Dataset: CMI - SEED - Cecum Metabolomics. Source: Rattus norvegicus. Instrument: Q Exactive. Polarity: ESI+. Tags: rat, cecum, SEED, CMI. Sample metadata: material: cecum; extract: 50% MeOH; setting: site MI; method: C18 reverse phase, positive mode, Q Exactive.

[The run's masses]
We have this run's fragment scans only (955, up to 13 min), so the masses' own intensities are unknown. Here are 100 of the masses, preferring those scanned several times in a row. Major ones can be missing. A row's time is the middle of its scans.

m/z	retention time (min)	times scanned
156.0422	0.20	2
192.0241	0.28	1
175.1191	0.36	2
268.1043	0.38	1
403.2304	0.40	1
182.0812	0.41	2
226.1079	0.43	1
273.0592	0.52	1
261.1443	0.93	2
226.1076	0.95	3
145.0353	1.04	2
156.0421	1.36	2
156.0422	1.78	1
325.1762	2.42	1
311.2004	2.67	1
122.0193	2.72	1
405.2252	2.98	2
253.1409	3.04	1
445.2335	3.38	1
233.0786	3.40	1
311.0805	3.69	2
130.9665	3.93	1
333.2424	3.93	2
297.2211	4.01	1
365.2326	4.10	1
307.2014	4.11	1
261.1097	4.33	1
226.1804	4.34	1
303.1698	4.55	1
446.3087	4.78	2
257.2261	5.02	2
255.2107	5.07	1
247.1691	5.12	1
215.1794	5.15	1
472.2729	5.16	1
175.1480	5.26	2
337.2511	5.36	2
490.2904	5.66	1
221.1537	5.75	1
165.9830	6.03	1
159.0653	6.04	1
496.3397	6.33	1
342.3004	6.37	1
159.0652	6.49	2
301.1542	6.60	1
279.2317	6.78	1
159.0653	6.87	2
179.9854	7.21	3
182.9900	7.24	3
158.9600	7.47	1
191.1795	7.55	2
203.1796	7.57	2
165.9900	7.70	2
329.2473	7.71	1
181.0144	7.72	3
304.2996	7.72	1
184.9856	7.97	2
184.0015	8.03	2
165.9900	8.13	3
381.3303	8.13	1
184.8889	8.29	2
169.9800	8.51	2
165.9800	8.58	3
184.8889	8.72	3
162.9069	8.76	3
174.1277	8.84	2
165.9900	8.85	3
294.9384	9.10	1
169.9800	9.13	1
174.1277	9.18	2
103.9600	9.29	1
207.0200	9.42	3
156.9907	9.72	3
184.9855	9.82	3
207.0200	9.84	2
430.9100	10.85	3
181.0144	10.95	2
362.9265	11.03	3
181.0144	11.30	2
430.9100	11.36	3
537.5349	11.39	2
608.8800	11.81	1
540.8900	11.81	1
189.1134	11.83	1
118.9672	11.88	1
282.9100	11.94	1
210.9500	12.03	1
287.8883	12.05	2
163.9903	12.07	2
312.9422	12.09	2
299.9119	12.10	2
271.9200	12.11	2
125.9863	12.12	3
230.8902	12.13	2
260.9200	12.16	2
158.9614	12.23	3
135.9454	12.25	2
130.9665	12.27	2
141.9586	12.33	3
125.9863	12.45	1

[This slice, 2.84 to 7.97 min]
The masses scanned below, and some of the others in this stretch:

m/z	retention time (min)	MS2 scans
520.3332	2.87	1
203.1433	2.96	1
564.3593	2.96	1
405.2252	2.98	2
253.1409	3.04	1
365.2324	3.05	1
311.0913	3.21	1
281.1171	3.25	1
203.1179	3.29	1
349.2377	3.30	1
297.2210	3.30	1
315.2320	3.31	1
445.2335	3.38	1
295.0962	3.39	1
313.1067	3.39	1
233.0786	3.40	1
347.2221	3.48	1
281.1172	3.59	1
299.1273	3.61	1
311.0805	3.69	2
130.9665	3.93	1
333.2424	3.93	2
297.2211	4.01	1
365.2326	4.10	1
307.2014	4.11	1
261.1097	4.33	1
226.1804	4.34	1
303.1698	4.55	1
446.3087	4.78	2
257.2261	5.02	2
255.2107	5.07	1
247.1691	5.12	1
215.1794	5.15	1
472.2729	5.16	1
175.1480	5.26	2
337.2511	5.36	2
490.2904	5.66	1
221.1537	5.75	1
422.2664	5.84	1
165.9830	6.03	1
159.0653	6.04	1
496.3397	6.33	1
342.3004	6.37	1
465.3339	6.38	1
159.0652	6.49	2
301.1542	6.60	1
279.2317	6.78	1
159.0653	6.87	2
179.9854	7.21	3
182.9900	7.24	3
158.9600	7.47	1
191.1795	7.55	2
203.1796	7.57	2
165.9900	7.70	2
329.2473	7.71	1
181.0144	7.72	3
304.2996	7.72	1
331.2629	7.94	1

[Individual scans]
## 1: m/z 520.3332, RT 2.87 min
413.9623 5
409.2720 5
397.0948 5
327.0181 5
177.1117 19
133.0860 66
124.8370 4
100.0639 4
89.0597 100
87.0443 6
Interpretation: Best structure, with high confidence: undecaethylene glycol, OCCOCCOCCOCCOCCOCCOCCOCCOCCOCCOCCO (C22H46O12, [M+NH4]+). Class: Organooxygen compounds.
Annotated peaks:
  177.1117 C8H17O4+
  133.0860 C6H13O3+
  89.0597 C4H9O2+
  87.0443 C4H7O2+
Chance of each structure for C22H46O12 [M+NH4]+:
  undecaethylene glycol, OCCOCCOCCOCCOCCOCCOCCOCCOCCOCCOCCO (0.94)
  other (0.06)

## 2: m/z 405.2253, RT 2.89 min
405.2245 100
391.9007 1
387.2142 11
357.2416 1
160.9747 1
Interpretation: The ion is C21H34NaO6+.
Annotated peaks:
  405.2245 C21H34NaO6+ precursor
  387.2142 C21H32NaO5+
Chance of each structure for C21H34O6 [M+Na]+:
  Stemphyloxin I, CCC(CO)C1C(C)(O)C(=O)C2CC(C)(O)CC(C)C2C1(C)C(=O)C=CO (0.33)
  Bicycloalternarene A, CC(C)=CCCC(C)(O)C(O)CCC(C)(O)C1CC2=C(CCC(O)C2=O)O1 (0.05)
  other (0.62)

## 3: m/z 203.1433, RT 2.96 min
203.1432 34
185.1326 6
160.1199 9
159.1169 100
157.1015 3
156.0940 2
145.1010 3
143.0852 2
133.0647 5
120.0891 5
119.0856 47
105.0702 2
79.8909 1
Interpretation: The ion is C14H19O+.
Annotated peaks:
  203.1432 C14H19O+ precursor
  185.1326 C14H17+
  159.1169 C12H15+
  133.0647 C9H9O+
  119.0856 C9H11+

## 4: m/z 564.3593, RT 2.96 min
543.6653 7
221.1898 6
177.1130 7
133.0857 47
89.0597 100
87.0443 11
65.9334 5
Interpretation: Best structure, with high confidence: dodecaethylene glycol, OCCOCCOCCOCCOCCOCCOCCOCCOCCOCCOCCOCCO (C24H50O13, [M+NH4]+). Class: Organooxygen compounds.
Annotated peaks:
  221.1898 C15H25O+
  177.1130 C8H17O4+
  133.0857 C6H13O3+
  89.0597 C4H9O2+
  87.0443 C4H7O2+
Chance of each structure for C24H50O13 [M+NH4]+:
  dodecaethylene glycol, OCCOCCOCCOCCOCCOCCOCCOCCOCCOCCOCCOCCO (0.96)
  other (0.04)

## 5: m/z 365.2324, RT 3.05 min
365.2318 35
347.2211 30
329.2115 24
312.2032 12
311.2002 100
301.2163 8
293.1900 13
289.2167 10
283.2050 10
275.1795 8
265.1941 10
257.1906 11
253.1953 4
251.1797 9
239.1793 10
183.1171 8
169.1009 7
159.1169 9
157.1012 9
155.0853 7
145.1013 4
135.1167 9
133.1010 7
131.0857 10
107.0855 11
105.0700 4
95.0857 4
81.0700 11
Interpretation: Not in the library, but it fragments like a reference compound (CC(CCC(=O)O)C1CCC2C3C(=O)C(O)C4CC(O)CCC4(C)C3CCC12C) offset by -42.0470 = -C3H6. That gives C21H32O5 ([M+H]+). The formula is firmer than the structure.
Annotated peaks:
  365.2318 C21H33O5+ precursor
  347.2211 C21H31O4+
  329.2115 C21H29O3+
  311.2002 C21H27O2+
  301.2163 C20H29O2+
  293.1900 C21H25O+
  275.1795 C21H23+
  251.1797 C19H23+
  239.1793 C18H23+
  183.1171 C14H15+
  169.1009 C13H13+
  159.1169 C12H15+
  157.1012 C12H13+
  155.0853 C12H11+
  145.1013 C11H13+
  135.1167 C10H15+
  133.1010 C10H13+
  131.0857 C10H11+
  107.0855 C8H11+
  105.0700 C8H9+
  95.0857 C7H11+
  81.0700 C6H9+

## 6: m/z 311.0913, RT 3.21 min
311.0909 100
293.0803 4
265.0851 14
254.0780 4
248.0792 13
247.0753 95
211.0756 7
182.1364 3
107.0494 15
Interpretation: C18H15O5+; most likely C18H14O5 as [M+H]+. No structure assigned.
Annotated peaks:
  311.0909 C18H15O5+ precursor
  293.0803 C18H13O4+
  265.0851 C17H13O3+
  247.0753 C17H11O2+
  211.0756 C14H11O2+
  107.0494 C7H7O+

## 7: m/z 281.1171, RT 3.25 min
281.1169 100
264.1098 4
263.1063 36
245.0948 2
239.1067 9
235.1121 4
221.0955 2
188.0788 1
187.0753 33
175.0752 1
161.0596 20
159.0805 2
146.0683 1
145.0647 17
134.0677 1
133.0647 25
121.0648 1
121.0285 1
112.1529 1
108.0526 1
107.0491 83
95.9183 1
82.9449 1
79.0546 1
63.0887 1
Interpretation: The ion is C18H17O3+.
Annotated peaks:
  281.1169 C18H17O3+ precursor
  263.1063 C18H15O2+
  239.1067 C16H15O2+
  235.1121 C17H15O+
  187.0753 C12H11O2+
  161.0596 C10H9O2+
  145.0647 C10H9O+
  133.0647 C9H9O+
  107.0491 C7H7O+

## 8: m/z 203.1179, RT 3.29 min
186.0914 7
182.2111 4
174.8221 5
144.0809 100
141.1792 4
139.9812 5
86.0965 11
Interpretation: C12H15N2O+; most likely C12H14N2O as [M+H]+. No structure assigned. Class: Indoles and derivatives.
Annotated peaks:
  186.0914 C12H12NO+
  144.0809 C10H10N+
Chance of each structure for C12H14N2O [M+H]+:
  N-Acetyltryptamine, CC(=O)NCCc1c[nH]c2ccccc12 (0.19)
  other (0.81)

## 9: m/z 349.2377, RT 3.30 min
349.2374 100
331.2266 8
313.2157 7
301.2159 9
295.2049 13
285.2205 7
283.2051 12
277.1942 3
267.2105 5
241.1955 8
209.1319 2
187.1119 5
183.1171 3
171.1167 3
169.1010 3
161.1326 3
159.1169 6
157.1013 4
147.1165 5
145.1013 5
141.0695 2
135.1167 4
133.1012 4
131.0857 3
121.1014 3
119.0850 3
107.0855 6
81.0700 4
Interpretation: The ion is C21H33O4+. Class: Steroids and steroid derivatives.
Annotated peaks:
  349.2374 C21H33O4+ precursor
  331.2266 C21H31O3+
  313.2157 C21H29O2+
  301.2159 C20H29O2+
  295.2049 C21H27O+
  285.2205 C20H29O+
  283.2051 C20H27O+
  277.1942 C21H25+
  267.2105 C20H27+
  241.1955 C18H25+
  187.1119 C13H15O+
  183.1171 C14H15+
  171.1167 C13H15+
  169.1010 C13H13+
  161.1326 C12H17+
  159.1169 C12H15+
  157.1013 C12H13+
  147.1165 C11H15+
  145.1013 C11H13+
  141.0695 C11H9+
  135.1167 C10H15+
  133.1012 C10H13+
  131.0857 C10H11+
  121.1014 C9H13+
  119.0850 C9H11+
  107.0855 C8H11+
  81.0700 C6H9+

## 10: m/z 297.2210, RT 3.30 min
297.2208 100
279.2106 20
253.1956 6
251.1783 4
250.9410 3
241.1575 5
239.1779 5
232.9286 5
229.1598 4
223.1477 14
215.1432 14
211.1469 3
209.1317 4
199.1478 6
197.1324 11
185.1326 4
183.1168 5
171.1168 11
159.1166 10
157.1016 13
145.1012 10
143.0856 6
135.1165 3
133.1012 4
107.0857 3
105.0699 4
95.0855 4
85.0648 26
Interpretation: The ion is C21H29O+.
Annotated peaks:
  297.2208 C21H29O+ precursor
  279.2106 C21H27+
  253.1956 C19H25+
  223.1477 C17H19+
  215.1432 C15H19O+
  209.1317 C16H17+
  199.1478 C15H19+
  197.1324 C15H17+
  185.1326 C14H17+
  183.1168 C14H15+
  171.1168 C13H15+
  159.1166 C12H15+
  157.1016 C12H13+
  145.1012 C11H13+
  143.0856 C11H11+
  135.1165 C10H15+
  133.1012 C10H13+
  107.0857 C8H11+
  105.0699 C8H9+
  95.0855 C7H11+
  85.0648 C5H9O+

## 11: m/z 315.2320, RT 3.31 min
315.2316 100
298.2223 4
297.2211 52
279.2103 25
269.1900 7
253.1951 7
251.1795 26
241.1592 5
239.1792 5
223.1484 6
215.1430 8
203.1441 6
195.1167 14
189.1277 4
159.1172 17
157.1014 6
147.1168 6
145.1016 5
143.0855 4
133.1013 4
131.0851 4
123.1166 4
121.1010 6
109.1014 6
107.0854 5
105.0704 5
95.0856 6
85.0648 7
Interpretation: The ion is C21H31O2+. Class: Steroids and steroid derivatives.
Annotated peaks:
  315.2316 C21H31O2+ precursor
  297.2211 C21H29O+
  279.2103 C21H27+
  269.1900 C19H25O+
  253.1951 C19H25+
  251.1795 C19H23+
  241.1592 C17H21O+
  239.1792 C18H23+
  215.1430 C15H19O+
  203.1441 C14H19O+
  189.1277 C13H17O+
  159.1172 C12H15+
  157.1014 C12H13+
  147.1168 C11H15+
  145.1016 C11H13+
  143.0855 C11H11+
  133.1013 C10H13+
  131.0851 C10H11+
  123.1166 C9H15+
  121.1010 C9H13+
  109.1014 C8H13+
  107.0854 C8H11+
  105.0704 C8H9+
  95.0856 C7H11+
  85.0648 C5H9O+

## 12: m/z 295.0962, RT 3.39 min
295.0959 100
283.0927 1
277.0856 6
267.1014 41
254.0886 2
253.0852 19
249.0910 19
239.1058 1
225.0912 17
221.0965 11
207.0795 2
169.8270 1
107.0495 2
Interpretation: The ion is C18H15O4+.
Annotated peaks:
  295.0959 C18H15O4+ precursor
  277.0856 C18H13O3+
  267.1014 C17H15O3+
  253.0852 C16H13O3+
  249.0910 C17H13O2+
  225.0912 C15H13O2+
  221.0965 C16H13O+
  107.0495 C7H7O+

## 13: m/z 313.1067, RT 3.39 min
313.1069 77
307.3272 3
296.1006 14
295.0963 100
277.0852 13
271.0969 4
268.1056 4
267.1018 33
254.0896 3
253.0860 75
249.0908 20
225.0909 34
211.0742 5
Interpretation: C18H17O5+; most likely C18H16O5 as [M+H]+. No structure assigned.
Annotated peaks:
  313.1069 C18H17O5+ precursor
  295.0963 C18H15O4+
  277.0852 C18H13O3+
  271.0969 C16H15O4+
  267.1018 C17H15O3+
  253.0860 C16H13O3+
  249.0908 C17H13O2+
  225.0909 C15H13O2+

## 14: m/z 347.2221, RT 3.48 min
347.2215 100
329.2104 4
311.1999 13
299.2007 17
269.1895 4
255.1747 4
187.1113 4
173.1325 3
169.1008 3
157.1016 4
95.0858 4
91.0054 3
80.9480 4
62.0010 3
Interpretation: C21H31O4+; most likely C21H30O4 as [M+H]+. No structure assigned. Class: Steroids and steroid derivatives.
Annotated peaks:
  347.2215 C21H31O4+ precursor
  329.2104 C21H29O3+
  311.1999 C21H27O2+
  299.2007 C20H27O2+
  269.1895 C19H25O+
  255.1747 C18H23O+
  187.1113 C13H15O+
  173.1325 C13H17+
  169.1008 C13H13+
  157.1016 C12H13+
  95.0858 C7H11+
Chance of each structure for C21H30O4 [M+H]+:
  21-hydroxy-5beta-pregnane-3,11,20-trione, CC12CC(=O)C3C(CCC4CC(=O)CCC43C)C1CCC2C(=O)CO (0.25)
  CC(=O)C1CCC2C3CCC4CC(=O)CCC4(CO)C3C(=O)CC12C (0.17)
  19-Hydroxydeoxycorticosterone, CC12CCC3C(CCC4=CC(=O)CCC43CO)C1CCC2C(=O)CO (0.14)
  other (0.44)

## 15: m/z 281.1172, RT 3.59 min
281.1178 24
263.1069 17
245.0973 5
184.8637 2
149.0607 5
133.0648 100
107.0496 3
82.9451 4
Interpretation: The ion is C18H17O3+. Class: Furanoid lignans.
Annotated peaks:
  281.1178 C18H17O3+ precursor
  263.1069 C18H15O2+
  149.0607 C9H9O2+
  133.0648 C9H9O+

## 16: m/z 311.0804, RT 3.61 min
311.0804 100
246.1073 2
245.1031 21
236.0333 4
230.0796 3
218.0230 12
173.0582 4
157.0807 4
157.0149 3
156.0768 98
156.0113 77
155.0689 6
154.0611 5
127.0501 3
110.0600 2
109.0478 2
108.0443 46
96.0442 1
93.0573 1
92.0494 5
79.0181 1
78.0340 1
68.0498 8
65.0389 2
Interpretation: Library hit: Sulfadimethoxine; C12H14N4O4S; [M+H]+; COc1cc(NS(=O)(=O)c2ccc(N)cc2)nc(OC)n1. Could also be Sulfadoxine (COc1ncnc(NS(=O)(=O)c2ccc(N)cc2)c1OC). Belongs to Benzenoids / Benzene and substituted derivatives.
Annotated peaks:
  311.0804 C12H15N4O4S+ precursor
  245.1031 C12H13N4O2+
  218.0230 C6H8N3O4S+
  156.0768 C6H10N3O2+
  156.0113 C6H6NO2S+
  154.0611 C6H8N3O2+
  127.0501 C5H7N2O2+
  110.0600 C6H8NO+
  108.0443 C6H6NO+
  92.0494 C6H6N+
  65.0389 C5H5+

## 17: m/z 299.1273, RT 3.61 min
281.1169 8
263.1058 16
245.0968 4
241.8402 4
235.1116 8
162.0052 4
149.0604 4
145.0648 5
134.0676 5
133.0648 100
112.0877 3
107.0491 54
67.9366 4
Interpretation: Putatively Enterolactone (C18H18O4, [M+H]+): O=C1OCC(Cc2cccc(O)c2)C1Cc1cccc(O)c1. (Lignans, neolignans and related compounds / Furanoid lignans).
Annotated peaks:
  281.1169 C18H17O3+
  263.1058 C18H15O2+
  245.0968 C18H13O+
  235.1116 C17H15O+
  149.0604 C9H9O2+
  145.0648 C10H9O+
  133.0648 C9H9O+
  107.0491 C7H7O+

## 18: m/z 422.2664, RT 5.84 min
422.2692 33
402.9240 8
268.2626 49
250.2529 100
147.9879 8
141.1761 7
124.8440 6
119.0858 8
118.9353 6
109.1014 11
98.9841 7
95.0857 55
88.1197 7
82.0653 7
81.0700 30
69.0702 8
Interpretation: Best ion formula, uncertain: C20H41NO6P+.
Annotated peaks:
  422.2692 C20H41NO6P+ precursor
  268.2626 C17H34NO+
  250.2529 C17H32N+
  119.0858 C9H11+
  109.1014 C8H13+
  98.9841 H4O4P+
  95.0857 C7H11+
  82.0653 C5H8N+
  81.0700 C6H9+
  69.0702 C5H9+

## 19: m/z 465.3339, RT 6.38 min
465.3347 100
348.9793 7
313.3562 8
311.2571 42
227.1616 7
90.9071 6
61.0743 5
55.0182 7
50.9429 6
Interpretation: The ion is C24H50O6P+. Another ion of the same compound would help confirm this.
Annotated peaks:
  465.3347 C24H50O6P+ precursor
  311.2571 C19H35O3+
  55.0182 C3H3O+

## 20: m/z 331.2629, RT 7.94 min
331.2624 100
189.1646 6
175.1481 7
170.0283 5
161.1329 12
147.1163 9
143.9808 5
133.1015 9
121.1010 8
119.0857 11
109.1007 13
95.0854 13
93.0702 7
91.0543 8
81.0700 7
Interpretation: The ion is C22H35O2+. Class: Fatty Acyls.
Annotated peaks:
  331.2624 C22H35O2+ precursor
  189.1646 C14H21+
  175.1481 C13H19+
  161.1329 C12H17+
  147.1163 C11H15+
  133.1015 C10H13+
  121.1010 C9H13+
  119.0857 C9H11+
  109.1007 C8H13+
  95.0854 C7H11+
  93.0702 C7H9+
  91.0543 C7H7+
  81.0700 C6H9+

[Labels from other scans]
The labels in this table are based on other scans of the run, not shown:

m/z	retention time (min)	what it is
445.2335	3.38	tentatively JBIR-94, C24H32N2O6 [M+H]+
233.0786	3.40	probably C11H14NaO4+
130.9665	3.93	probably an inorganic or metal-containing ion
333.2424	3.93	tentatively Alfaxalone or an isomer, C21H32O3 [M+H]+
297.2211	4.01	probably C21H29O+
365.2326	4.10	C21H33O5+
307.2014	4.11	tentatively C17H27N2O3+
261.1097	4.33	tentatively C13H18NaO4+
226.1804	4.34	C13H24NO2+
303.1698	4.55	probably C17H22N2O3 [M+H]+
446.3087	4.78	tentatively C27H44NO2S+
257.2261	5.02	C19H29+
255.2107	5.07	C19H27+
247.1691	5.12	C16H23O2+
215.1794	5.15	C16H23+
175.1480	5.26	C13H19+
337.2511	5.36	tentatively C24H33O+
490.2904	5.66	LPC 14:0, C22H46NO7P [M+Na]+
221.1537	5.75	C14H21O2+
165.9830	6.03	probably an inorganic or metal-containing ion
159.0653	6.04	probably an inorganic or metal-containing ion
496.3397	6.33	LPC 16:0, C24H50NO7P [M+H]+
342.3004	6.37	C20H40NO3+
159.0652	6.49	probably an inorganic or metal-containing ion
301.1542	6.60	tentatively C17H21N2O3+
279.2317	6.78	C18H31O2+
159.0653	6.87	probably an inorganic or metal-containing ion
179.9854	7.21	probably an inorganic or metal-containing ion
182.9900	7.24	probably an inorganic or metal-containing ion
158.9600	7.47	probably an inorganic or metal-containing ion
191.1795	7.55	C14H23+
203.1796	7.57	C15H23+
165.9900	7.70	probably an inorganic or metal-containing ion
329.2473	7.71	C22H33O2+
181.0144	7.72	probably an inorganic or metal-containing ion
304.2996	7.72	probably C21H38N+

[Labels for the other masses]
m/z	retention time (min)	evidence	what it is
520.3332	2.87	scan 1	undecaethylene glycol, C22H46O12 [M+NH4]+, usually a lab contaminant
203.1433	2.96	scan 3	C14H19O+
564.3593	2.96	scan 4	dodecaethylene glycol, C24H50O13 [M+NH4]+, usually a lab contaminant
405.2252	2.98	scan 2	C21H34NaO6+
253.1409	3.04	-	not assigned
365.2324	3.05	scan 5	probably C21H32O5 [M+H]+
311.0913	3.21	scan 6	probably C18H14O5 [M+H]+
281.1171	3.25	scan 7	C18H17O3+
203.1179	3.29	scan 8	probably C12H14N2O [M+H]+
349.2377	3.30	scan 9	C21H33O4+
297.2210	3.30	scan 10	C21H29O+
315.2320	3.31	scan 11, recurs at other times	C21H31O2+ (perhaps background, or a peak's tail)
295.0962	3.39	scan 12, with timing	probably [M+H-H2O]+ of the molecule that gives 313.1067 (C18H16O5)
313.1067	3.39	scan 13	probably C18H16O5 [M+H]+
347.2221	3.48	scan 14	probably C21H30O4 [M+H]+
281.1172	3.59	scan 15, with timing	probably [M+H-H2O]+ of the molecule that gives 299.1273 (putatively Enterolactone)
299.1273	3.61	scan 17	putatively Enterolactone, C18H18O4 [M+H]+
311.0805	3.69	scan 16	putatively Sulfadimethoxine or an isomer, C12H14N4O4S [M+H]+, often an added standard
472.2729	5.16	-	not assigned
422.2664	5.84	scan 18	tentatively C20H41NO6P+
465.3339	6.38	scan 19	probably C24H50O6P+
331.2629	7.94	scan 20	C22H35O2+

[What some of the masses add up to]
- At 3.39 min, 2 masses probably come from one molecule, C18H16O5: 313.1067 [M+H]+ and 295.0962 [M+H-H2O]+.
- At 3.61 min, 2 masses probably come from one molecule, putatively Enterolactone (C18H18O4): 299.1273 [M+H]+ and 281.1172 [M+H-H2O]+.